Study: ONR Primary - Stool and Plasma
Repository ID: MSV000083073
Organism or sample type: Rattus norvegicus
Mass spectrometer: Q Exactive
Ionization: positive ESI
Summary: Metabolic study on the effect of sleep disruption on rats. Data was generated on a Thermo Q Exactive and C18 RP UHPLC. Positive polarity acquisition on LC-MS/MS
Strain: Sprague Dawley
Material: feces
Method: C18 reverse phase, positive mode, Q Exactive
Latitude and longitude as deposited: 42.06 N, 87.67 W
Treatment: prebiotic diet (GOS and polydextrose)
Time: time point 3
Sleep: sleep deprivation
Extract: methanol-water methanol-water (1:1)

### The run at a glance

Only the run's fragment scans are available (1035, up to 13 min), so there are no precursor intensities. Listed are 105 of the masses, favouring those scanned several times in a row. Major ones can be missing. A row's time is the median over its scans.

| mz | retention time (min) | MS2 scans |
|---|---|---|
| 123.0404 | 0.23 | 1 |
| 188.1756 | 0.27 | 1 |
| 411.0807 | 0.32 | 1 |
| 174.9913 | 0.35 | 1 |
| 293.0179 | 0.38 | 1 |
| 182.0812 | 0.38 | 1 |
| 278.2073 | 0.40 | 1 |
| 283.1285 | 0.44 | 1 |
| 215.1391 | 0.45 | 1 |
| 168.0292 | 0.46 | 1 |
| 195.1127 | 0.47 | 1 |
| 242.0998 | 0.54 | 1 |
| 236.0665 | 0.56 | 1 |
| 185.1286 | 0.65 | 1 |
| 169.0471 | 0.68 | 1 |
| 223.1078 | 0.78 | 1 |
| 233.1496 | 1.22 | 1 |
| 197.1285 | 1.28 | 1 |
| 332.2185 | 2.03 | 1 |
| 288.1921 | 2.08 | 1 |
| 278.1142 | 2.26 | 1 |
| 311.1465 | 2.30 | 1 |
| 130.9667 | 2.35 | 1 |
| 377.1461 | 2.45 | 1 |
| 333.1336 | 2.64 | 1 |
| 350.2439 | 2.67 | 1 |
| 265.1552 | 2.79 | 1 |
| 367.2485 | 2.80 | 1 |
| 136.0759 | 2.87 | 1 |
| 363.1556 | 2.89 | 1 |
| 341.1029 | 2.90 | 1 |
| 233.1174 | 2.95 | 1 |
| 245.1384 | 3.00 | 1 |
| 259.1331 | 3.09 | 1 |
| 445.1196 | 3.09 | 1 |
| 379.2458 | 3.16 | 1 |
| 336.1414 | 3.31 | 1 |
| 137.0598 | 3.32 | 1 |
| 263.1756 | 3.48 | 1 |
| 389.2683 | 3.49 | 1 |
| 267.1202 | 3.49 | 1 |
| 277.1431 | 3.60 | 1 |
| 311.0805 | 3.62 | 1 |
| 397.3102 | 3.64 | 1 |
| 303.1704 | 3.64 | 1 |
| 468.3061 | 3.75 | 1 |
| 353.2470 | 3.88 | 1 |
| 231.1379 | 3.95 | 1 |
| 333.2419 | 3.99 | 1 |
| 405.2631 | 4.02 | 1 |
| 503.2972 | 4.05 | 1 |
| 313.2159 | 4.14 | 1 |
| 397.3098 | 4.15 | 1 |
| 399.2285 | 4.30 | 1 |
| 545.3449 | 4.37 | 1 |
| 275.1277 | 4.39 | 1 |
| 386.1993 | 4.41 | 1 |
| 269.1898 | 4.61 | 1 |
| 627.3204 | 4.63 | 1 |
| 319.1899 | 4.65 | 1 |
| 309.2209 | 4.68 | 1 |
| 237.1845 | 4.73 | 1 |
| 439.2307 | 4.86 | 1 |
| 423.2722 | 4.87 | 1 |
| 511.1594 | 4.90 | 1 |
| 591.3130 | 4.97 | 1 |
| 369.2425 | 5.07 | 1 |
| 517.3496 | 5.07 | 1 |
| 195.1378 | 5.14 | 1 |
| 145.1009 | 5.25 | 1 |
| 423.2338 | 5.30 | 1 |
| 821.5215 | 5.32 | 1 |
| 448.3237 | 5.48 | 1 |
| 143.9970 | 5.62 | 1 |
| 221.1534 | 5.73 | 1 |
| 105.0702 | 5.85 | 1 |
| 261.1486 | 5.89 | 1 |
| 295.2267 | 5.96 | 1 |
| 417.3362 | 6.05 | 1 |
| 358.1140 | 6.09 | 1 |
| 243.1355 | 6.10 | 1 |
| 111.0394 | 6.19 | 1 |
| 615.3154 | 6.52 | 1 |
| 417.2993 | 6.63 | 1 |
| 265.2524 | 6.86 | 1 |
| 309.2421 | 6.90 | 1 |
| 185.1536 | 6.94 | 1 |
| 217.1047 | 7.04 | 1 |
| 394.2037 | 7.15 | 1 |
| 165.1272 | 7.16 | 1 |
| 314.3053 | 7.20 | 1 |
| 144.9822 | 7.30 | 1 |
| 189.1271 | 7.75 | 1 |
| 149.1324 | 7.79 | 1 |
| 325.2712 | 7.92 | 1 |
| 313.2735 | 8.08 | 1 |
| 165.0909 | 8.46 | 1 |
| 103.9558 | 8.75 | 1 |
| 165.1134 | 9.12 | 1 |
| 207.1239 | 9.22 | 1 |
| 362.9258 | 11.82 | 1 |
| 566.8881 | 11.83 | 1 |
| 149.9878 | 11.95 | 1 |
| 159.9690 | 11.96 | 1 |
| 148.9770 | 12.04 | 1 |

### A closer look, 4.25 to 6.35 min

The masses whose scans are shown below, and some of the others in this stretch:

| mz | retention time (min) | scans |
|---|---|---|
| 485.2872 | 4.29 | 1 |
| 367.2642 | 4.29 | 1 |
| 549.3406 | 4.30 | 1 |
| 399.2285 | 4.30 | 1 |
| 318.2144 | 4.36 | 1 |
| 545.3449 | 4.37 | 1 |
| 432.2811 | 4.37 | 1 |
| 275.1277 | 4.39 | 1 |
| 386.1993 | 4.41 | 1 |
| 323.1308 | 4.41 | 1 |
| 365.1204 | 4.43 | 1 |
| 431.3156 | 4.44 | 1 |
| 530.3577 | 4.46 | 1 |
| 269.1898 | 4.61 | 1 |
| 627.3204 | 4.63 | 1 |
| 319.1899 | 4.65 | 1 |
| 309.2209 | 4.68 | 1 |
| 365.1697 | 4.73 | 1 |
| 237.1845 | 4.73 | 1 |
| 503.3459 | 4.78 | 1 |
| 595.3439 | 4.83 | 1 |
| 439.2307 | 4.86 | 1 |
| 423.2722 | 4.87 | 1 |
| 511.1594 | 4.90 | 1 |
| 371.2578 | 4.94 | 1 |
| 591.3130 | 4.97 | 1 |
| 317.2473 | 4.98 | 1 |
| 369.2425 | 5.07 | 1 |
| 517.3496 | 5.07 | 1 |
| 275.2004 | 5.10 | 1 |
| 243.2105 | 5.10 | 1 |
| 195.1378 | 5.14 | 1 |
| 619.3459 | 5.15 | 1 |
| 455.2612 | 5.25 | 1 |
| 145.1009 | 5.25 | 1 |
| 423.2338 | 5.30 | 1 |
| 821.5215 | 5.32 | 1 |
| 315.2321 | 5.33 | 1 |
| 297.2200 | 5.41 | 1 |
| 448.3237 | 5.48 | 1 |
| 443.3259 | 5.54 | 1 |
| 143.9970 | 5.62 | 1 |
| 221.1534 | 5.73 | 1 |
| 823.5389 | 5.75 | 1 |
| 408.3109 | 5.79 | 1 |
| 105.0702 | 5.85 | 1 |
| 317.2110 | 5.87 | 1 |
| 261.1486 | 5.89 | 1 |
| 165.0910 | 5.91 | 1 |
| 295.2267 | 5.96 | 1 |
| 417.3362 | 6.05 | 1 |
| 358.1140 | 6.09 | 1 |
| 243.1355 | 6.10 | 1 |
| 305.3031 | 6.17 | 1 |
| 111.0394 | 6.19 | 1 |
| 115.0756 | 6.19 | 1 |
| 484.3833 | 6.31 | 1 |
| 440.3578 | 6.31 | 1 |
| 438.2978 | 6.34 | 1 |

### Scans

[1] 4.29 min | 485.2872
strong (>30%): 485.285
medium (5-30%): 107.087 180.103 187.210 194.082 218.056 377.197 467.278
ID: Tentative composition C27H42NaO6+.
Candidates for C27H42O6 [M+Na]+, with the chance of each:
- shidasterone, CC1(C)CCC(C(C)(O)C2CCC3(O)C4=CC(=O)C5CC(O)C(O)CC5(C)C4CCC23C)O1 (0.11)
- other (0.89)
Fragment ions:
- 218.056 C10H11NaO4+•
- 377.197 C21H29O6+
- 467.278 C27H40NaO5+ (loss of H2O)
- 485.285 C27H42NaO6+ precursor

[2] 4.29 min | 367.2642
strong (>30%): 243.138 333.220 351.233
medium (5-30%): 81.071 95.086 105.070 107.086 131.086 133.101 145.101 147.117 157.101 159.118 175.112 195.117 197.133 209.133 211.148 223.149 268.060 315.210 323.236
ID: Tentative composition C25H35O2+.
Candidates for C25H38O4 [M+H-2H2O]+, with the chance of each:
- 5beta-Cholanic acid 3,7-dione methyl ester, COC(=O)CCC(C)C1CCC2C3C(=O)CC4CC(=O)CCC4(C)C3CCC12C (0.05)
- COC(=O)CCC(C)C1CCC2C3C(=O)CC4C5OC5CCC4(C)C3CCC12C (0.04)
- Methyl 3,6-dioxo-5beta-cholan-24-oate, COC(=O)CCC(C)C1CCC2C3CC(=O)C4CC(=O)CCC4(C)C3CCC12C (0.04)
- other (0.87)
Fragment ions:
- 81.071 C6H9+
- 95.086 C7H11+
- 105.070 C8H9+
- 107.086 C8H11+
- 131.086 C10H11+
- 133.101 C10H13+
- 145.101 C11H13+
- 147.117 C11H15+
- 157.101 C12H13+
- 159.118 C12H15+
- 175.112 C12H15O+
- 195.117 C15H15+
- 197.133 C15H17+
- 209.133 C16H17+
- 211.148 C16H19+
- 223.149 C17H19+
- 243.138 C16H19O2+
- 323.236 C23H31O+ (loss of C2H4O)
- 351.233 C24H31O2+ (loss of CH4)

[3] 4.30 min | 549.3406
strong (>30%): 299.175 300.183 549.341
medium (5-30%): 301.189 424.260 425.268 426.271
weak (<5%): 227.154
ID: Ion C32H45N4O4+, likely [M+H]+ of C32H44N4O4; structure open. A better scan would help confirm this.
Fragment ions:
- 299.175 C18H23N2O2+
- 300.183 C18H24N2O2+•
- 424.260 C25H34N3O3+
- 425.268 C27H37O4+
- 549.341 C32H45N4O4+ precursor

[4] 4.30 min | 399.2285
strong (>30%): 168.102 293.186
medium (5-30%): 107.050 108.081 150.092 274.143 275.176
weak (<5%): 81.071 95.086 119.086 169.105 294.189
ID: Ion C23H31N2O4+, likely [M+H]+ of C23H30N2O4; structure open.
Fragment ions:
- 107.050 C7H7O+
- 108.081 C7H10N+
- 150.092 C9H12NO+
- 168.102 C9H14NO2+
- 274.143 C16H20NO3+
- 275.176 C16H23N2O2+
- 293.186 C16H25N2O3+

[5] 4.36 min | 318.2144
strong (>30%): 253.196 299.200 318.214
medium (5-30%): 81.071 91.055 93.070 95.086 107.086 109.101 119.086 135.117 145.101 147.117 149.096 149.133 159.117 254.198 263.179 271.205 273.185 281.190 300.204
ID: Ion formula C20H29O3+; adduct and structure open. The selected precursor is its M+1 isotope peak.

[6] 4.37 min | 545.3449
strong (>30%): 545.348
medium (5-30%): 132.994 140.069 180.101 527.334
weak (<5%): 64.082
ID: Ion formula C30H50NaO7+; adduct and structure open. A better scan would help confirm this.

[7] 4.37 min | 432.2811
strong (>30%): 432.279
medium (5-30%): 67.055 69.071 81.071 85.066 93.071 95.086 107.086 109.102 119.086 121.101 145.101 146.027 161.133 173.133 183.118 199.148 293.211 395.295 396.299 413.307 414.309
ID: Tentative composition C18H42NO10+. The call may need more than this one scan.
Candidates for C18H38O10 [M+NH4]+, with the chance of each:
- Nonaethylene glycol, OCCOCCOCCOCCOCCOCCOCCOCCOCCO (0.48)
- other (0.52)
Fragment ions:
- 67.055 C5H7+
- 69.071 C5H9+
- 81.071 C6H9+
- 85.066 C5H9O+
- 93.071 C7H9+
- 95.086 C7H11+
- 107.086 C8H11+
- 109.102 C8H13+
- 119.086 C9H11+
- 121.101 C9H13+
- 145.101 C11H13+
- 161.133 C12H17+
- 173.133 C13H17+
- 183.118 C14H15+
- 199.148 C15H19+
- 432.279 C18H42NO10+ precursor

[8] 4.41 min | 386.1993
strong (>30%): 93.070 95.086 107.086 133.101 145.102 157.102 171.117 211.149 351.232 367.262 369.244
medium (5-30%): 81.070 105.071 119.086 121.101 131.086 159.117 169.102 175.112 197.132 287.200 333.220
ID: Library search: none. No confident formula. Low-mass fragments fit 171.117 C13H15+, 169.102 C13H13+, 159.117 C12H15+, 157.102 C12H13+, 145.102 C11H13+, 133.101 C10H13+, 131.086 C10H11+, 121.101 C9H13+, 119.086 C9H11+, 107.086 C8H11+, 95.086 C7H11+, 93.070 C7H9+, 81.070 C6H9+.

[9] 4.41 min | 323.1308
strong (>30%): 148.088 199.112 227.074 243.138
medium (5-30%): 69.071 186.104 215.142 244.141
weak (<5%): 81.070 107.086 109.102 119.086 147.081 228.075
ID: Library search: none. Formula candidates: C17H23O4S+ 0.43. Low-mass fragments fit 69.071 C5H9+.

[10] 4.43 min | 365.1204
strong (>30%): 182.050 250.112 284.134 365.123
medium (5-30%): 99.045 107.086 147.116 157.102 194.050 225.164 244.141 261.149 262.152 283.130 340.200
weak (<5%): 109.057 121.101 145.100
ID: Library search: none. No confident formula. Low-mass fragments fit 107.086 C8H11+, 99.045 C5H7O2+.

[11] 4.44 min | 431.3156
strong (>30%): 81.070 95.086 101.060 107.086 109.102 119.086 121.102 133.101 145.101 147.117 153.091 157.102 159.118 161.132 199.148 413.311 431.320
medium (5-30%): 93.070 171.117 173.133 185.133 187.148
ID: Ion formula C27H43O4+; adduct and structure open.
Fragment ions:
- 81.070 C6H9+
- 93.070 C7H9+
- 95.086 C7H11+
- 101.060 C5H9O2+
- 107.086 C8H11+
- 109.102 C8H13+
- 119.086 C9H11+
- 121.102 C9H13+
- 133.101 C10H13+
- 145.101 C11H13+
- 147.117 C11H15+
- 153.091 C9H13O2+
- 157.102 C12H13+
- 159.118 C12H15+
- 161.132 C12H17+
- 171.117 C13H15+
- 173.133 C13H17+
- 185.133 C14H17+
- 187.148 C14H19+
- 199.148 C15H19+
- 431.320 C27H43O4+ precursor

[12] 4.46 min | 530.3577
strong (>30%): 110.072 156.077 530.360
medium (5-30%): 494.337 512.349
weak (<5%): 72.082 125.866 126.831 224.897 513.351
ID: [M+H]+ of C30H47N3O5; probably His-CDCA, CC(CCC(=O)NC(Cc1cnc[nH]1)C(=O)O)C1CCC2C3C(O)CC4CC(O)CCC4(C)C3CCC12C or a near isomer.
Fragment ions:
- 110.072 C5H8N3+
- 156.077 C6H10N3O2+
- 494.337 C30H44N3O3+ (loss of 2 H2O)
- 512.349 C30H46N3O4+ (loss of H2O)
- 530.360 C30H48N3O5+ precursor

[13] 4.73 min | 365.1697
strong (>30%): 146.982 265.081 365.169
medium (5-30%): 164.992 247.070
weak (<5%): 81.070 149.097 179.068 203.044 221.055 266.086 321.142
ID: Likely bis(2-butoxyethyl) 2-hydroxyethyl phosphate, CCCCOCCOP(=O)(OCCO)OCCOCCCC (C14H31O7P, [M+Na]+).
Candidates for C14H31O7P [M+Na]+, with the chance of each:
- bis(2-butoxyethyl) 2-hydroxyethyl phosphate, CCCCOCCOP(=O)(OCCO)OCCOCCCC (0.74)
- other (0.26)
Fragment ions:
- 81.070 C6H9+
- 146.982 C2H5NaO4P+
- 164.992 C2H7NaO5P+
- 203.044 C6H13NaO4P+
- 221.055 C6H15NaO5P+
- 247.070 C8H17NaO5P+
- 265.081 C8H19NaO6P+
- 365.169 C14H31NaO7P+ precursor

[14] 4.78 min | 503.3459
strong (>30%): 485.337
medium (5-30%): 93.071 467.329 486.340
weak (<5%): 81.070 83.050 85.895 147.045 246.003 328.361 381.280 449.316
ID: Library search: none. Formula candidates: C29H47N2O5+ 0.49. Losses from the precursor: H2O to 485.337. Low-mass fragments fit 93.071 C7H9+.

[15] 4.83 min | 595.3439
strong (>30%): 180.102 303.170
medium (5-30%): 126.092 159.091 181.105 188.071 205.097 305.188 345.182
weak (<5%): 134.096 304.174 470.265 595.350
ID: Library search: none. No confident formula. Low-mass fragments fit 159.091 C10H11N2+, 126.092 C7H12NO+.

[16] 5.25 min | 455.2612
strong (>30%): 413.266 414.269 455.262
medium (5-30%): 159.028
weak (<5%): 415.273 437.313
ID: Tentative composition C23H36N4NaO4+. This ion alone may not settle the call.
Fragment ions:
- 159.028 C5H4N4NaO+
- 413.266 C22H36N3NaO3+•
- 455.262 C23H36N4NaO4+ precursor

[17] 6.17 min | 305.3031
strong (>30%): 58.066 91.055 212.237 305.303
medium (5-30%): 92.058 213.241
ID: Ion formula C21H38N+; adduct and structure open. The selected precursor is its M+1 isotope peak.

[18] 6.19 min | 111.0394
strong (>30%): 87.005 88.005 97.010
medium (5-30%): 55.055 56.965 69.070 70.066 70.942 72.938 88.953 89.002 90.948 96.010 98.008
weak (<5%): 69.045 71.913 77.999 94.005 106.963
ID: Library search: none. No confident formula.

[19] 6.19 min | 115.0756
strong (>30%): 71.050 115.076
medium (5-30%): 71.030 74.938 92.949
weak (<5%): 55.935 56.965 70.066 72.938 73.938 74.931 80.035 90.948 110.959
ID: Ion C6H11O2+, likely [M+H]+ of C6H10O2; structure open.
Fragment ions:
- 71.050 C4H7O+ (loss of C2H4O)
- 115.076 C6H11O2+ precursor

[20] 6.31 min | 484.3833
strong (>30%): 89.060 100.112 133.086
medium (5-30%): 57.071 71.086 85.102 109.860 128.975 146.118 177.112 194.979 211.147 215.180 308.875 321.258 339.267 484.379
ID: Ion formula C24H54NO8+; adduct and structure open.
Fragment ions:
- 57.071 C4H9+
- 71.086 C5H11+
- 85.102 C6H13+
- 89.060 C4H9O2+
- 133.086 C6H13O3+
- 177.112 C8H17O4+
- 215.180 C16H23+

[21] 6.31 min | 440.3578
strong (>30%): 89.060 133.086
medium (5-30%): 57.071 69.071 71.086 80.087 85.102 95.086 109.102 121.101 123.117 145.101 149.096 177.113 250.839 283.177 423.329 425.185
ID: Tentatively CCCCCCCCCCOCCOCCOCCOCCOCCOCCO or a related isomer (C22H46O7, [M+NH4]+). Class: Organooxygen compounds.
Fragment ions:
- 57.071 C4H9+
- 69.071 C5H9+
- 71.086 C5H11+
- 85.102 C6H13+
- 89.060 C4H9O2+
- 95.086 C7H11+
- 109.102 C8H13+
- 121.101 C9H13+
- 123.117 C9H15+
- 133.086 C6H13O3+
- 145.101 C11H13+
- 149.096 C10H13O+
- 177.113 C8H17O4+

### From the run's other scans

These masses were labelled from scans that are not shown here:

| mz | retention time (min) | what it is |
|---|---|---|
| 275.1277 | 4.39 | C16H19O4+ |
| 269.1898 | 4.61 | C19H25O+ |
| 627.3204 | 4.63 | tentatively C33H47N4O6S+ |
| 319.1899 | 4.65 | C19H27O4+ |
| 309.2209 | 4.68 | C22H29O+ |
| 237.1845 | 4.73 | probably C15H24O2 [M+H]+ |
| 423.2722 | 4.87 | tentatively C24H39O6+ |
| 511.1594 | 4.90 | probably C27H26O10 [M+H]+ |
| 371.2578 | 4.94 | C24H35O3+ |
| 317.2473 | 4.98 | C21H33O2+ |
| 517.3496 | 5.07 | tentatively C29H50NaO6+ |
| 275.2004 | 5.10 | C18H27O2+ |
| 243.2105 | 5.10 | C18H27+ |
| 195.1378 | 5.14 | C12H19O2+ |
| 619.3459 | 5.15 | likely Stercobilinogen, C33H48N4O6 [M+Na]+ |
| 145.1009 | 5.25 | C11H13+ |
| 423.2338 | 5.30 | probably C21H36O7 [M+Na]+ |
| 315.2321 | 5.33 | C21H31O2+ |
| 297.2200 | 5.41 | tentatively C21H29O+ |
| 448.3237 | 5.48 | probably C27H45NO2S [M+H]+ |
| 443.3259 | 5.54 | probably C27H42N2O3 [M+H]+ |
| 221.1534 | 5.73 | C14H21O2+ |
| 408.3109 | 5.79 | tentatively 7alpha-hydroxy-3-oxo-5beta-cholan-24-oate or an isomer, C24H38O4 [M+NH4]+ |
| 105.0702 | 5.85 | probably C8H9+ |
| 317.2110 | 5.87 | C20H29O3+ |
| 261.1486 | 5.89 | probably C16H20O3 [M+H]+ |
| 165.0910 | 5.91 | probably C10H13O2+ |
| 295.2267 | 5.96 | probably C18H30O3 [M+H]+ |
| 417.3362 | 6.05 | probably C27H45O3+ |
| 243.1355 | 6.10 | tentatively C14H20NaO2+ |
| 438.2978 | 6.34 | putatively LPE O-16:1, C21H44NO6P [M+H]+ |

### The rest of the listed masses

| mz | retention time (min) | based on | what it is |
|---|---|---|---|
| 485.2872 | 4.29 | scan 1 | tentatively C27H42NaO6+ |
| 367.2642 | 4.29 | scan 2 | tentatively C25H35O2+ |
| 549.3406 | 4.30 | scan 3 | probably C32H44N4O4 [M+H]+ |
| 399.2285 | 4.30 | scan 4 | probably C23H30N2O4 [M+H]+ |
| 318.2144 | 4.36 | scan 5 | perhaps an isotope peak of C20H29O3+ |
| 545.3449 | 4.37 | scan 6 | probably C30H50NaO7+ |
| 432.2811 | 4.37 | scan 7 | tentatively C18H42NO10+ |
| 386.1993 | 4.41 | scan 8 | unassigned |
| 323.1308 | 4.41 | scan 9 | unassigned |
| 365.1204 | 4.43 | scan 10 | unassigned |
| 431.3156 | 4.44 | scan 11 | C27H43O4+ |
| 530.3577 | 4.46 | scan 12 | likely His-CDCA or an isomer, C30H47N3O5 [M+H]+ |
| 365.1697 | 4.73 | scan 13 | likely bis(2-butoxyethyl) 2-hydroxyethyl phosphate, C14H31O7P [M+Na]+, usually a lab contaminant |
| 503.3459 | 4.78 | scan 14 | unassigned |
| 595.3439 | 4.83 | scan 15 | unassigned |
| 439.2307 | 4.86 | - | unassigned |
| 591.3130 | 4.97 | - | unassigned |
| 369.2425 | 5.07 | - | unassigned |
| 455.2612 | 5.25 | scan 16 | tentatively C23H36N4NaO4+ |
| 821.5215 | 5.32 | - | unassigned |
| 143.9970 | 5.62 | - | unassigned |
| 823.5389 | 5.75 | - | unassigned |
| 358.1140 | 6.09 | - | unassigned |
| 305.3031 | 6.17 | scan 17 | perhaps an isotope peak of C21H38N+ |
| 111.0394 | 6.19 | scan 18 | unassigned |
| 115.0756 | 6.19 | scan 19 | probably C6H10O2 [M+H]+ |
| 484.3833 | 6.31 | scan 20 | C24H54NO8+ |
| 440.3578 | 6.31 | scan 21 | tentatively CCCCCCCCCCOCCOCCOCCOCCOCCOCCO or an isomer, C22H46O7 [M+NH4]+, usually a lab contaminant |